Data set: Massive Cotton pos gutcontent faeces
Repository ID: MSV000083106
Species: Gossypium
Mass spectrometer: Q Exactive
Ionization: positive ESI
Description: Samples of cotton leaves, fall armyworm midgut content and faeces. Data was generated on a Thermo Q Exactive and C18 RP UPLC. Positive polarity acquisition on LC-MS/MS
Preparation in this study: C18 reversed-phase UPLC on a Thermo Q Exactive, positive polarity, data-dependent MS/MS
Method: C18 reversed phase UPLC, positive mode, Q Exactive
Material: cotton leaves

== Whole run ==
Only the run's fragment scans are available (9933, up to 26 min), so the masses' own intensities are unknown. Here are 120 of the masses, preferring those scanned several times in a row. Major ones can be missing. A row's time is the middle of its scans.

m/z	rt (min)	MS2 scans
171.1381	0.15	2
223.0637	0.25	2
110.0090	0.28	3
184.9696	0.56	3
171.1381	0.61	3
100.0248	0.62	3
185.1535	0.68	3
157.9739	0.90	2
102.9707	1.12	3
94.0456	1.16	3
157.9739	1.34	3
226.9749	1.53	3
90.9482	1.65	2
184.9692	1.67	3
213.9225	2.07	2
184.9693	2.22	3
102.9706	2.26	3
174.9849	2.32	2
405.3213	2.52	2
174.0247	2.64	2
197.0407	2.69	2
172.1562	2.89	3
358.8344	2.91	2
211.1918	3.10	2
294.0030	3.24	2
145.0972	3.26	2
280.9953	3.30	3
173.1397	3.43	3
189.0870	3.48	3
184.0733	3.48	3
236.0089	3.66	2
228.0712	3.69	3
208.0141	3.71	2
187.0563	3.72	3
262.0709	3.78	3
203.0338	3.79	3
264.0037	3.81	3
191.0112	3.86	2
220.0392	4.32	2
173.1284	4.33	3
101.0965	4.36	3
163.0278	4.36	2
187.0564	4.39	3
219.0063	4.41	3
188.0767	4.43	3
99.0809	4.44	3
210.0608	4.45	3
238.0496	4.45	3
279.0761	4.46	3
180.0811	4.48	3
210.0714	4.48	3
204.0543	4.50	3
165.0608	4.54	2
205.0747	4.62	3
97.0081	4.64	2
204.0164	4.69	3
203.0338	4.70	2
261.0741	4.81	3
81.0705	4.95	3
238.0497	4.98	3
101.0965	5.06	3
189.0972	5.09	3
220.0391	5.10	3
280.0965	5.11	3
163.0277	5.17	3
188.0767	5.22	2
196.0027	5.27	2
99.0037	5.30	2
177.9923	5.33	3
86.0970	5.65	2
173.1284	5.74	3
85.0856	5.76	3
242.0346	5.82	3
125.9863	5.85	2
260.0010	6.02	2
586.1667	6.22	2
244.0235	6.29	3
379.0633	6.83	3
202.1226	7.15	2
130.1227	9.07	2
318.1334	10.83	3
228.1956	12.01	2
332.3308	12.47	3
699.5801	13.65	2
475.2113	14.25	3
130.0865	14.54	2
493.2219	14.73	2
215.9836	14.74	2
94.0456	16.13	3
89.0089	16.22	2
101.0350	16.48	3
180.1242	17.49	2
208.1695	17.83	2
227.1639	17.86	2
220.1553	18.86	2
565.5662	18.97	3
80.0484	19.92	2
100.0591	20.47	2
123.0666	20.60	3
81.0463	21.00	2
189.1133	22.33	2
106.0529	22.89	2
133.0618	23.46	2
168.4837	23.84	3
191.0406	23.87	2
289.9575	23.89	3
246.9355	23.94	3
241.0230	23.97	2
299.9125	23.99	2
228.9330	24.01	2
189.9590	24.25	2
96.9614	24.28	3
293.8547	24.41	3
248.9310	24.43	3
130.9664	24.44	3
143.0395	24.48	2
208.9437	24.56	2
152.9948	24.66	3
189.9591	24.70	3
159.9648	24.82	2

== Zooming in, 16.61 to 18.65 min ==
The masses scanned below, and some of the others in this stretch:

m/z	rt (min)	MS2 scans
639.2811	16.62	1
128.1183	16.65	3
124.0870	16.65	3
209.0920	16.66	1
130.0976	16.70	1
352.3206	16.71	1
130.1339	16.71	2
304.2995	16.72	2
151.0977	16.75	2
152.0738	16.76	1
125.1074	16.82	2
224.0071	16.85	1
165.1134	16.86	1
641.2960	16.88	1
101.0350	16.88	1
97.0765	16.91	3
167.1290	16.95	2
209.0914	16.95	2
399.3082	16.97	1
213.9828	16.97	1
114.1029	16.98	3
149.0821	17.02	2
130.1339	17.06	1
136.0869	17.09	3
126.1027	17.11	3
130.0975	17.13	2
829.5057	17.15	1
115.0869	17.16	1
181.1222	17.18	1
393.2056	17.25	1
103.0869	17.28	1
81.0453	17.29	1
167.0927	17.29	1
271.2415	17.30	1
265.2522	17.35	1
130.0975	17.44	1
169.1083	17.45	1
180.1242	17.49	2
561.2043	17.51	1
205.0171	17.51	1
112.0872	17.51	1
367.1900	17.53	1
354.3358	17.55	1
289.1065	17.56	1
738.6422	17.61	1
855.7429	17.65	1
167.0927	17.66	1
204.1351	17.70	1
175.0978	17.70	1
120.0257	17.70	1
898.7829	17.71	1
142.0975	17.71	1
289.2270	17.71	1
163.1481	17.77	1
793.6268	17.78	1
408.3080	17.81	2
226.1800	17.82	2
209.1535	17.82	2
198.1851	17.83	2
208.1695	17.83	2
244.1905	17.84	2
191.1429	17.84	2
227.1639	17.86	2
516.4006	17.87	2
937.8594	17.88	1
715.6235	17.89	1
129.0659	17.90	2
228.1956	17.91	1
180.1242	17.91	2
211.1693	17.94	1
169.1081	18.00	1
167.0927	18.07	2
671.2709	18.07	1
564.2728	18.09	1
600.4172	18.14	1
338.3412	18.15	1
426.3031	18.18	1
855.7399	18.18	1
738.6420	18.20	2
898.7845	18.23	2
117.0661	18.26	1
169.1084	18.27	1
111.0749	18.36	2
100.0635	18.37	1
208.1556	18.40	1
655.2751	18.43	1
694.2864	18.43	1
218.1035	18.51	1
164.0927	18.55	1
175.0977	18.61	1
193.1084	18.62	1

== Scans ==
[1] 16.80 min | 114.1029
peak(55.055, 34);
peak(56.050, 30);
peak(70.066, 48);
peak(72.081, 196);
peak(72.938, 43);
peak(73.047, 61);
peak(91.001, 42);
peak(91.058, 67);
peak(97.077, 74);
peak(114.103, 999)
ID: The ion is C5H12N3+. (p = 1.00).
Peak formulas, by exact mass: 114.103 = precursor | 97.077 = C5H9N2+ (NH3 lost) | 72.081 = C4H10N+ (CH2N2 lost) | 70.066 = C4H8N+ (CH4N2 lost) | 56.050 = C3H6N+ (C2H6N2 lost) | 55.055 = C4H7+ (CH5N3 lost)
Candidates for C5H11N3 [M+H]+, with the chance of each: pyrrolidine-1-carboximidamide, N=C(N)N1CCCC1: 8% | 4,5-dimethyl-4,5-dihydro-1H-imidazol-2-amine, CC1N=C(N)NC1C: 3% | 4,5,6,7-tetrahydro-1H-1,3-diazepin-2-amine, NC1=NCCCCN1: 3% | something else: 86%

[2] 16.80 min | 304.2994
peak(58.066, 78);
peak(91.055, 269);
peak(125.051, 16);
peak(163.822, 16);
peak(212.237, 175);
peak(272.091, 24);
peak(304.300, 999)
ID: Benzododecinium, CCCCCCCCCCCC[N+](C)(C)Cc1ccccc1 or a close isomer (C21H38N, [M]+). (p = 0.96). Likely class: Benzene and substituted derivatives.
Peak formulas, by exact mass: 304.300 = precursor | 212.237 = C14H30N+ (C7H8 lost) | 91.055 = C7H7+ | 58.066 = C3H8N+

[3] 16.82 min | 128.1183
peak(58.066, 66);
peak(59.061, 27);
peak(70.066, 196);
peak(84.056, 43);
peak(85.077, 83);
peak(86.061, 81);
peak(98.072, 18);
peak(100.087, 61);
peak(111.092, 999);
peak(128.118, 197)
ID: The ion is C6H14N3+. (p = 1.00).
Peak formulas, by exact mass: 128.118 = precursor | 111.092 = C6H11N2+ (NH3 lost) | 100.087 = C4H10N3+ (C2H4 lost) | 85.077 = C4H9N2+ (C2H5N lost) | 84.056 = C3H6N3+ (C3H8 lost) | 70.066 = C4H8N+ (C2H6N2 lost) | 58.066 = C3H8N+ (C3H6N2 lost)
Candidates for C6H13N3 [M+H]+, with the chance of each: (2-methyl-1,4,5,6-tetrahydropyrimidin-6-yl)methanamine, CC1=NCCC(CN)N1: 6% | 3-(3-aminopropylamino)propanenitrile, N#CCCNCCCN: 6% | something else: 88%

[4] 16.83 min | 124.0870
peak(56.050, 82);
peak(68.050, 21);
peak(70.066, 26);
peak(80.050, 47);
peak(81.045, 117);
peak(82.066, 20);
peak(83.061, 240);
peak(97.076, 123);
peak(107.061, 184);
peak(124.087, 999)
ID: The ion is C6H10N3+. (p = 1.00).
Peak formulas, by exact mass: 124.087 = precursor | 107.061 = C6H7N2+ (NH3 lost) | 97.076 = C5H9N2+ (HCN lost) | 83.061 = C4H7N2+ (C2H3N lost) | 82.066 = C5H8N+ (CH2N2 lost) | 81.045 = C4H5N2+ (C2H5N lost) | 80.050 = C5H6N+ (CH4N2 lost) | 70.066 = C4H8N+ (C2H2N2 lost) | 68.050 = C4H6N+ (C2H4N2 lost) | 56.050 = C3H6N+ (C3H4N2 lost)

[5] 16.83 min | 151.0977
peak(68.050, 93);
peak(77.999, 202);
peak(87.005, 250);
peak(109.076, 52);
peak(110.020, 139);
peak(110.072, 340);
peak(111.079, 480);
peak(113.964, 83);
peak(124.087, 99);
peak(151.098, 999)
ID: The ion is C7H11N4+. (p = 0.94).
Peak formulas, by exact mass: 151.098 = precursor | 124.087 = C6H10N3+ (HCN lost) | 110.072 = C5H8N3+ (C2H3N lost) | 109.076 = C6H9N2+ (CH2N2 lost) | 68.050 = C4H6N+ (C3H5N3 lost)

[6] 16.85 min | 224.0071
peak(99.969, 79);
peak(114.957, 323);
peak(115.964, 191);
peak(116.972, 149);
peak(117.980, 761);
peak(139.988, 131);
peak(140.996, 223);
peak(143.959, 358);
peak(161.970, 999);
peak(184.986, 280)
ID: Reads as inorganic or metal-containing ion. (p = 0.80)

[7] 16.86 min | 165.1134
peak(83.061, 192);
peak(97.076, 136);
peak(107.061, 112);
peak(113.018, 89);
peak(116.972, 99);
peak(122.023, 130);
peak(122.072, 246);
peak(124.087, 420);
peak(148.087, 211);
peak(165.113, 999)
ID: The ion is C8H13N4+. (p = 1.00).
Peak formulas, by exact mass: 165.113 = precursor | 148.087 = C8H10N3+ (NH3 lost) | 124.087 = C6H10N3+ (C2H3N lost) | 122.072 = C6H8N3+ (C2H5N lost) | 107.061 = C6H7N2+ (C2H6N2 lost) | 97.076 = C5H9N2+ (C3H4N2 lost) | 83.061 = C4H7N2+ (C4H6N2 lost)

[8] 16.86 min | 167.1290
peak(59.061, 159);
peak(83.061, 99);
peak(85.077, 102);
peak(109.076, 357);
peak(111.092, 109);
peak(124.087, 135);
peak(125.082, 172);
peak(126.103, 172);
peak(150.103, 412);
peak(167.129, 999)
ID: The ion is C8H15N4+. (p = 0.99).
Peak formulas, by exact mass: 167.129 = precursor | 150.103 = C8H12N3+ (NH3 lost) | 126.103 = C6H12N3+ (C2H3N lost) | 125.082 = C5H9N4+ (C3H6 lost) | 124.087 = C6H10N3+ (C2H5N lost) | 111.092 = C6H11N2+ (C2H4N2 lost) | 109.076 = C6H9N2+ (C2H6N2 lost) | 85.077 = C4H9N2+ (C4H6N2 lost) | 83.061 = C4H7N2+ (C4H8N2 lost) | 59.061 = C2H7N2+

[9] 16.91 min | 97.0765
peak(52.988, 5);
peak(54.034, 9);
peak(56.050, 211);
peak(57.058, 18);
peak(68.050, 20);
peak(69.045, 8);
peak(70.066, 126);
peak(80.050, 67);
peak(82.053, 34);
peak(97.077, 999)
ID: The ion is C5H9N2+. (p = 1.00).
Peak formulas, by exact mass: 97.077 = precursor | 80.050 = C5H6N+ (NH3 lost) | 70.066 = C4H8N+ (HCN lost) | 68.050 = C4H6N+ (CH3N lost) | 56.050 = C3H6N+ (C2H3N lost) | 54.034 = C3H4N+ (C2H5N lost)

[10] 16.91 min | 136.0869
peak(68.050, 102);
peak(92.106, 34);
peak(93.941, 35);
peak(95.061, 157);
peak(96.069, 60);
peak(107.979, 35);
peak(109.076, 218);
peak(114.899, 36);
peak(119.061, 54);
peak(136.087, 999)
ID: The ion is C7H10N3+. (p = 1.00).
Peak formulas, by exact mass: 136.087 = precursor | 119.061 = C7H7N2+ (NH3 lost) | 109.076 = C6H9N2+ (HCN lost) | 95.061 = C5H7N2+ (C2H3N lost) | 68.050 = C4H6N+ (C3H4N2 lost)

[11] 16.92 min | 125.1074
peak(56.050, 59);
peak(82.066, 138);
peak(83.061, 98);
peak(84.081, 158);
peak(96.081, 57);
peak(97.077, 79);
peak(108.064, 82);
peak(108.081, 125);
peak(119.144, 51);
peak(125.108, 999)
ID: The ion is C7H13N2+. (p = 0.98).
Peak formulas, by exact mass: 125.108 = precursor | 108.081 = C7H10N+ (NH3 lost) | 97.077 = C5H9N2+ (C2H4 lost) | 96.081 = C6H10N+ (CH3N lost) | 84.081 = C5H10N+ (C2H3N lost) | 83.061 = C4H7N2+ (C3H6 lost) | 82.066 = C5H8N+ (C2H5N lost) | 56.050 = C3H6N+ (C4H7N lost)

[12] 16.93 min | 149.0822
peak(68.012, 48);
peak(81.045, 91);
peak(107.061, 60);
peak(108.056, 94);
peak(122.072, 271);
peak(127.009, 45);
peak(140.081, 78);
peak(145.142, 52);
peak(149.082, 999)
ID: The ion is C7H9N4+. (p = 1.00).
Peak formulas, by exact mass: 149.082 = precursor | 122.072 = C6H8N3+ (HCN lost) | 108.056 = C5H6N3+ (C2H3N lost) | 107.061 = C6H7N2+ (CH2N2 lost) | 81.045 = C4H5N2+ (C3H4N2 lost)

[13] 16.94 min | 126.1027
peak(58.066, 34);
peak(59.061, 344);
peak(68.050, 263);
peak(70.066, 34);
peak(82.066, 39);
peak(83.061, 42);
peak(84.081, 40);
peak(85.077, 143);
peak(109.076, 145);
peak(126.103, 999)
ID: The ion is C6H12N3+. (p = 1.00).
Peak formulas, by exact mass: 126.103 = precursor | 109.076 = C6H9N2+ (NH3 lost) | 85.077 = C4H9N2+ (C2H3N lost) | 84.081 = C5H10N+ (CH2N2 lost) | 83.061 = C4H7N2+ (C2H5N lost) | 82.066 = C5H8N+ (CH4N2 lost) | 70.066 = C4H8N+ (C2H4N2 lost) | 68.050 = C4H6N+ (C2H6N2 lost) | 59.061 = C2H7N2+ (C4H5N lost) | 58.066 = C3H8N+ (C3H4N2 lost)

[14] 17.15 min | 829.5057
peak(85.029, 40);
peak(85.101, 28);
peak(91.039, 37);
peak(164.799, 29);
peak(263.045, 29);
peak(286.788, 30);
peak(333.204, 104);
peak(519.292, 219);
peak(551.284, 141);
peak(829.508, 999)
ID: Small ions: 91.039 C3H7O3+, 85.101 C6H13+, 85.029 C4H5O2+.

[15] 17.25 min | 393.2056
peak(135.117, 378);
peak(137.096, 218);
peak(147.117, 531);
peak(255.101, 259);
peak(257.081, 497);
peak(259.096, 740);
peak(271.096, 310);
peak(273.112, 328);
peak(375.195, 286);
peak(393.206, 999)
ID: The ion is C25H29O4+.

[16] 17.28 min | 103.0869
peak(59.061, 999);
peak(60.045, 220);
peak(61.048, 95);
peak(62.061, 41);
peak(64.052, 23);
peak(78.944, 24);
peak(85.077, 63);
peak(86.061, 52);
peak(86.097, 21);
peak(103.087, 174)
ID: Likely formula C4H10N2O ([M+H]+, ion C4H11N2O+). (p = 0.89).
Peak formulas, by exact mass: 103.087 = precursor | 86.061 = C4H8NO+ (NH3 lost) | 85.077 = C4H9N2+ (H2O lost) | 62.061 = C2H8NO+ (C2H3N lost) | 60.045 = C2H6NO+ (C2H5N lost) | 59.061 = C2H7N2+ (C2H4O lost)
Candidates for C4H10N2O [M+H]+, with the chance of each: 2,5-dimethyl-1,3,4-oxadiazolidine, CC1NNC(C)O1: 9% | 3,5-dimethyl-1,2,4-oxadiazolidine, CC1NOC(C)N1: 3% | something else: 88%

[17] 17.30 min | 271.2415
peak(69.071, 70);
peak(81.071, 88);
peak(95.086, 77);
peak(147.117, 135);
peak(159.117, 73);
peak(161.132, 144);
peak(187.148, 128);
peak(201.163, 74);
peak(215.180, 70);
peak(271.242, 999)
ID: The ion is C20H31+. (p = 1.00).
Peak formulas, by exact mass: 271.242 = precursor | 215.180 = C16H23+ (C4H8 lost) | 187.148 = C14H19+ (C6H12 lost) | 161.132 = C12H17+ | 159.117 = C12H15+ | 147.117 = C11H15+ | 95.086 = C7H11+ | 81.071 = C6H9+ | 69.071 = C5H9+

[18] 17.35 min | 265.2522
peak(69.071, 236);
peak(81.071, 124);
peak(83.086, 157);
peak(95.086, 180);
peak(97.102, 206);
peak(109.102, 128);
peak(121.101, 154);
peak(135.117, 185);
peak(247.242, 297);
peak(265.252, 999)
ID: The ion is C18H33O+. (p = 1.00).
Peak formulas, by exact mass: 265.252 = precursor | 247.242 = C18H31+ (H2O lost) | 135.117 = C10H15+ | 121.101 = C9H13+ | 109.102 = C8H13+ | 97.102 = C7H13+ | 95.086 = C7H11+ | 83.086 = C6H11+ | 81.071 = C6H9+ | 69.071 = C5H9+

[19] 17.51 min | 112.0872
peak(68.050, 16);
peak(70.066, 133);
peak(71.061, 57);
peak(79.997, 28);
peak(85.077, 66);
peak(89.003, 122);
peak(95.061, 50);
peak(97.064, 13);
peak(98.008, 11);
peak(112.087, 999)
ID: The ion is C5H10N3+. (p = 1.00). Likely class: Azoles.
Peak formulas, by exact mass: 112.087 = precursor | 95.061 = C5H7N2+ (NH3 lost) | 85.077 = C4H9N2+ (HCN lost) | 71.061 = C3H7N2+ (C2H3N lost) | 70.066 = C4H8N+ (CH2N2 lost) | 68.050 = C4H6N+ (CH4N2 lost)

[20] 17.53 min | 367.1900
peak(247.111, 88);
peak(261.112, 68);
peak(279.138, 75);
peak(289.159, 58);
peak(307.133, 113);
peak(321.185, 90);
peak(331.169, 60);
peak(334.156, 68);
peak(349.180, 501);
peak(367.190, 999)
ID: The ion is C23H27O4+.

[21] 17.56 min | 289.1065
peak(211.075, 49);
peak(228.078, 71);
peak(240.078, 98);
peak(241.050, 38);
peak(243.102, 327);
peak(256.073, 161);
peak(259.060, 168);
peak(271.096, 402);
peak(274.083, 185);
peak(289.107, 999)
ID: Likely formula C16H16O5 ([M+H]+, ion C16H17O5+).

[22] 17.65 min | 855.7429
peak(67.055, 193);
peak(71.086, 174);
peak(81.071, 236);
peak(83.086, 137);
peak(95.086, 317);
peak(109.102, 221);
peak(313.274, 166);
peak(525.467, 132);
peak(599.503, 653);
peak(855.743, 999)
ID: The ion is C55H99O6+. (p = 0.94). Likely class: Glycerolipids.
Peak formulas, by exact mass: 855.743 = precursor | 525.467 = C36H61O2+ | 313.274 = C19H37O3+ | 109.102 = C8H13+ | 95.086 = C7H11+ | 83.086 = C6H11+ | 81.071 = C6H9+ | 71.086 = C5H11+ | 67.055 = C5H7+

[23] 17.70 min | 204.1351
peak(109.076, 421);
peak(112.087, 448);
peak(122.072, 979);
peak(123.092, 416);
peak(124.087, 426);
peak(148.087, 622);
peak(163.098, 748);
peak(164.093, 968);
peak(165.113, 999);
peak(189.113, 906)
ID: Small ions: 112.087 C5H10N3+.

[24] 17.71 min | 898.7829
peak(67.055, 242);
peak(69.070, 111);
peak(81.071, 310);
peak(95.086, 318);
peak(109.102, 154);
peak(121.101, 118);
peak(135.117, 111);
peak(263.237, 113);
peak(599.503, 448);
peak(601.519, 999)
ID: Lipid: TG 54:5 (C57H100O6, [M+NH4]+).
Peak formulas, by exact mass: 601.519 = C39H69O4+ | 263.237 = C18H31O+ | 135.117 = C10H15+ | 121.101 = C9H13+ | 109.102 = C8H13+ | 95.086 = C7H11+ | 81.071 = C6H9+ | 69.070 = C5H9+ | 67.055 = C5H7+

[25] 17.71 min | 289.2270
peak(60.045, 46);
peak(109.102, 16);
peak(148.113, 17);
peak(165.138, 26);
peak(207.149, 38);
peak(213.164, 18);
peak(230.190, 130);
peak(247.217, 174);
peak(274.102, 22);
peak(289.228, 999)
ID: The ion is C18H29N2O+. (p = 0.97).
Peak formulas, by exact mass: 289.228 = precursor | 247.217 = C16H27N2+ (C2H2O lost) | 230.190 = C16H24N+ (C2H5NO lost) | 207.149 = C12H19N2O+ (C6H10 lost) | 165.138 = C10H17N2+ | 148.113 = C10H14N+ | 109.102 = C8H13+ | 60.045 = C2H6NO+

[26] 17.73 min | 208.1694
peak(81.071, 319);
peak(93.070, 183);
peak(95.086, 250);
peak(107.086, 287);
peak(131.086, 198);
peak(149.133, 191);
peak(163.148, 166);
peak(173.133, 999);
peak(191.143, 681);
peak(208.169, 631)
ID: The ion is C13H22NO+. (p = 0.99).
Peak formulas, by exact mass: 208.169 = precursor | 191.143 = C13H19O+ (NH3 lost) | 173.133 = C13H17+ (H2O + NH3 lost) | 163.148 = C12H19+ (CH3NO lost) | 149.133 = C11H17+ (C2H5NO lost) | 131.086 = C10H11+ | 107.086 = C8H11+ | 95.086 = C7H11+ | 93.070 = C7H9+ | 81.071 = C6H9+

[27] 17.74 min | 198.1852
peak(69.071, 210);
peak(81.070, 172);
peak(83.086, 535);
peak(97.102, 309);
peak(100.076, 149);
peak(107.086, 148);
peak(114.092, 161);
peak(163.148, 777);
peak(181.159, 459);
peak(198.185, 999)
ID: The ion is C12H24NO+. (p = 1.00).
Peak formulas, by exact mass: 198.185 = precursor | 181.159 = C12H21O+ (NH3 lost) | 163.148 = C12H19+ (H2O + NH3 lost) | 114.092 = C6H12NO+ (C6H12 lost) | 107.086 = C8H11+ | 100.076 = C5H10NO+ (C7H14 lost) | 97.102 = C7H13+ | 83.086 = C6H11+ | 81.070 = C6H9+ | 69.071 = C5H9+

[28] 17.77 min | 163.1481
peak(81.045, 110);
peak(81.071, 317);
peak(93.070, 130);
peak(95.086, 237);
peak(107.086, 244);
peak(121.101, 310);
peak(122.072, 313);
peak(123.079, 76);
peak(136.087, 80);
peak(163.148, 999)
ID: The ion is C12H19+. (p = 1.00).
Peak formulas, by exact mass: 163.148 = precursor | 121.101 = C9H13+ (C3H6 lost) | 107.086 = C8H11+ (C4H8 lost) | 95.086 = C7H11+ (C5H8 lost) | 93.070 = C7H9+ (C5H10 lost) | 81.071 = C6H9+ (C6H10 lost)

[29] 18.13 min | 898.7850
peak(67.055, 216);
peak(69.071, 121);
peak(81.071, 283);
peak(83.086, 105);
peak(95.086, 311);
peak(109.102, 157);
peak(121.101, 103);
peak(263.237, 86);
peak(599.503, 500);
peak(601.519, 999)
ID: [M+NH4]+ of TG 54:5, C57H100O6 (rule-based lipid annotation).
Peak formulas, by exact mass: 601.519 = C39H69O4+ | 599.503 = C39H67O4+ | 263.237 = C18H31O+ | 121.101 = C9H13+ | 109.102 = C8H13+ | 95.086 = C7H11+ | 83.086 = C6H11+ | 81.071 = C6H9+ | 69.071 = C5H9+ | 67.055 = C5H7+

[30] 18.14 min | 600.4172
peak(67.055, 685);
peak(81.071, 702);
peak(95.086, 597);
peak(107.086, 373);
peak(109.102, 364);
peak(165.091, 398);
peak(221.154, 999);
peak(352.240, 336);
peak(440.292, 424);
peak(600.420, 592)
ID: Small ions: 109.102 C8H13+, 107.086 C8H11+, 95.086 C7H11+, 81.071 C6H9+, 67.055 C5H7+.

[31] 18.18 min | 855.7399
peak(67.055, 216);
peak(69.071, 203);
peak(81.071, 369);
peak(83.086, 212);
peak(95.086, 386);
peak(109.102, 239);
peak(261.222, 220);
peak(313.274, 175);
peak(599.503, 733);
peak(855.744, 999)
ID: Small ions: 109.102 C8H13+, 95.086 C7H11+, 83.086 C6H11+, 81.071 C6H9+, 69.071 C5H9+, 67.055 C5H7+.

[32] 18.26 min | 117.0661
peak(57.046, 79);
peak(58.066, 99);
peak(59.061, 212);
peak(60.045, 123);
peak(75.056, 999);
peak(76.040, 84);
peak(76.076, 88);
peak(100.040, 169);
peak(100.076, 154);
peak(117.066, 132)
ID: Likely formula C4H8N2O2 ([M+H]+, ion C4H9N2O2+). (p = 0.86).
Peak formulas, by exact mass: 117.066 = precursor | 100.040 = C4H6NO2+ (NH3 lost) | 76.040 = C2H6NO2+ (C2H3N lost) | 75.056 = C2H7N2O+ (C2H2O lost) | 60.045 = C2H6NO+ (C2H3NO lost) | 59.061 = C2H7N2+ (C2H2O2 lost) | 58.066 = C3H8N+ (CHNO2 lost) | 57.046 = C2H5N2+ (C2H4O2 lost)
Candidates for C4H8N2O2 [M+H]+, with the chance of each: N-acetyl-2-aminoacetamide, CC(=O)NC(=O)CN: 11% | N-Acetylglycinamide, CC(=O)NCC(N)=O: 9% | something else: 80%

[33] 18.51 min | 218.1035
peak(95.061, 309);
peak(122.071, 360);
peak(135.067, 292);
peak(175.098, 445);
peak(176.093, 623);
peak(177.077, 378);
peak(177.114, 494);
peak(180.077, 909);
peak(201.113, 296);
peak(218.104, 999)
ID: The ion is C10H12N5O+. Another ion of the same compound would help confirm this. (p = 0.91).
Peak formulas, by exact mass: 218.104 = precursor | 177.077 = C8H9N4O+ (C2H3N lost) | 176.093 = C8H10N5+ (C2H2O lost) | 175.098 = C9H11N4+ (HNCO lost) | 135.067 = C6H7N4+ (C4H5NO lost) | 122.071 = C6H8N3+ (C4H4N2O lost) | 95.061 = C5H7N2+

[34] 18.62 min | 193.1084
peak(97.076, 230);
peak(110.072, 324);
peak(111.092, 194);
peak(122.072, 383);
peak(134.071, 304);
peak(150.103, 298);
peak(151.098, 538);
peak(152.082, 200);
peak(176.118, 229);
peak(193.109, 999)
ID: Tentative composition C9H13N4O+. This scan alone may not settle the call. (p = 0.80).
Peak formulas, by exact mass: 193.109 = precursor | 152.082 = C7H10N3O+ (C2H3N lost) | 151.098 = C7H11N4+ (C2H2O lost) | 150.103 = C8H12N3+ (HNCO lost) | 134.071 = C7H8N3+ (C2H5NO lost) | 122.072 = C6H8N3+ (C3H5NO lost) | 111.092 = C6H11N2+ (C3H2N2O lost) | 110.072 = C5H8N3+ (C4H5NO lost) | 97.076 = C5H9N2+ (C4H4N2O lost)

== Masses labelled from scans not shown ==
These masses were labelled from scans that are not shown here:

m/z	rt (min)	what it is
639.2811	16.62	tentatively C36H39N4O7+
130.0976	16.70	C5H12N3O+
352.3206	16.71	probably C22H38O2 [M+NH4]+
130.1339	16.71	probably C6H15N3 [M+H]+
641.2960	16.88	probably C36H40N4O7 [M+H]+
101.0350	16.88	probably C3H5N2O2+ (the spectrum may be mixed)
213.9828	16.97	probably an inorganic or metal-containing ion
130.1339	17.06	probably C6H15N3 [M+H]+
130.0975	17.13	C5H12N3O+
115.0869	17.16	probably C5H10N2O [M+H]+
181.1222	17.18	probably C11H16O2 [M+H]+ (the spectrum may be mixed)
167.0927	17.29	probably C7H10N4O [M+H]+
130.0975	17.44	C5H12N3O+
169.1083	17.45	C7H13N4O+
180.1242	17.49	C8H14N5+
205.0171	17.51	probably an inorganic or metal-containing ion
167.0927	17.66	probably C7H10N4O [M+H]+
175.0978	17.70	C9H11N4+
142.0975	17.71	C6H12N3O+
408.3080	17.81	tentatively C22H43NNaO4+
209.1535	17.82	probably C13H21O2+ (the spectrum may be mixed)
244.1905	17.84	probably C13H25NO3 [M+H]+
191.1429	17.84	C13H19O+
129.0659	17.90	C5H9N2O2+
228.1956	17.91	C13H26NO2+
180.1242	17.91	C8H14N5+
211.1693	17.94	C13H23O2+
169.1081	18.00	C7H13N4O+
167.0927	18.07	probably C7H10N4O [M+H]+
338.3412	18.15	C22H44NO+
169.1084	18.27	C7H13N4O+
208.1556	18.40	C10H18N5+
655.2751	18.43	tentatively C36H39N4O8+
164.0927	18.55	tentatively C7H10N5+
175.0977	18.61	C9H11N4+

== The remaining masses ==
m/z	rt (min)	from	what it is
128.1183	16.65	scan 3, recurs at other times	C6H14N3+ (perhaps background, or a peak's tail)
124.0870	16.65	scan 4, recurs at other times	C6H10N3+ (perhaps background, or a peak's tail)
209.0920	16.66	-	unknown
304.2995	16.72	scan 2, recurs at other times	Benzododecinium or an isomer, C21H38N [M]+, usually a lab contaminant (perhaps background, or a peak's tail)
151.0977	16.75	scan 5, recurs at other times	C7H11N4+ (perhaps background, or a peak's tail)
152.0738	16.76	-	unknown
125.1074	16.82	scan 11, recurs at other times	C7H13N2+ (perhaps background, or a peak's tail)
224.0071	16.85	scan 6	probably an inorganic or metal-containing ion
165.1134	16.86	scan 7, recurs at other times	C8H13N4+ (perhaps background, or a peak's tail)
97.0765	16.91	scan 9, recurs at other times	C5H9N2+ (perhaps background, or a peak's tail)
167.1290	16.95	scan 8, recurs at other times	C8H15N4+ (perhaps background, or a peak's tail)
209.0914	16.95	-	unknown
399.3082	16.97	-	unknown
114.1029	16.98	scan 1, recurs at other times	C5H12N3+ (perhaps background, or a peak's tail)
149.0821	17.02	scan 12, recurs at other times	C7H9N4+ (perhaps background, or a peak's tail)
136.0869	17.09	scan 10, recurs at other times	C7H10N3+ (perhaps background, or a peak's tail)
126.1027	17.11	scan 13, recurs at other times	C6H12N3+ (perhaps background, or a peak's tail)
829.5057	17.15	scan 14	unknown
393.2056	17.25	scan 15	probably C25H29O4+
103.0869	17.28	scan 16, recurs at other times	probably C4H10N2O [M+H]+ (perhaps background, or a peak's tail)
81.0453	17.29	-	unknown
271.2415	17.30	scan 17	C20H31+
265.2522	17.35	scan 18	C18H33O+
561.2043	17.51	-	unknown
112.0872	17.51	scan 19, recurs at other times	C5H10N3+ (perhaps background, or a peak's tail)
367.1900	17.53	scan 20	probably C23H27O4+
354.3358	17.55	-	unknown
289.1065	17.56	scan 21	probably C16H16O5 [M+H]+
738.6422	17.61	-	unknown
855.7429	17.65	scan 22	C55H99O6+
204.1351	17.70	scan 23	unknown
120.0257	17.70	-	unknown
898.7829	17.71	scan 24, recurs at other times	TG 54:5, C57H100O6 [M+NH4]+ (perhaps background, or a peak's tail)
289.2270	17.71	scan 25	C18H29N2O+
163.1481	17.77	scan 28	C12H19+
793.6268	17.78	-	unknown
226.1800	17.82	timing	probably [M+H-H2O]+ of the molecule that gives 244.1905 (C13H25NO3)
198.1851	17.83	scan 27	C12H24NO+
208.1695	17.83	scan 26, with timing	probably [M+H-2H2O]+ of the molecule that gives 244.1905 (C13H25NO3)
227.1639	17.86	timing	probably [M+H-NH3]+ of the molecule that gives 244.1905 (C13H25NO3)
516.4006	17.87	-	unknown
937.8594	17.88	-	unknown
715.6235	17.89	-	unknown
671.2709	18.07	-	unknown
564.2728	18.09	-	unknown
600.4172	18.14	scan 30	unknown
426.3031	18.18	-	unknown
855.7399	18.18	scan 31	unknown
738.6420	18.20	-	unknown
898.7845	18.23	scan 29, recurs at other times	TG 54:5, C57H100O6 [M+NH4]+ (perhaps background, or a peak's tail)
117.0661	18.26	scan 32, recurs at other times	probably C4H8N2O2 [M+H]+ (perhaps background, or a peak's tail)
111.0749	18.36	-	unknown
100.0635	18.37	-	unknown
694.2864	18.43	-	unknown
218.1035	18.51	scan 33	probably C10H12N5O+
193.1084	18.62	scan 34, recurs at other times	tentatively C9H13N4O+ (perhaps background, or a peak's tail)

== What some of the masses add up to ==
- At 17.84 min, 4 masses probably come from one molecule, C13H25NO3: 244.1905 [M+H]+, 226.1800 [M+H-H2O]+, 208.1695 [M+H-2H2O]+ and 227.1639 [M+H-NH3]+.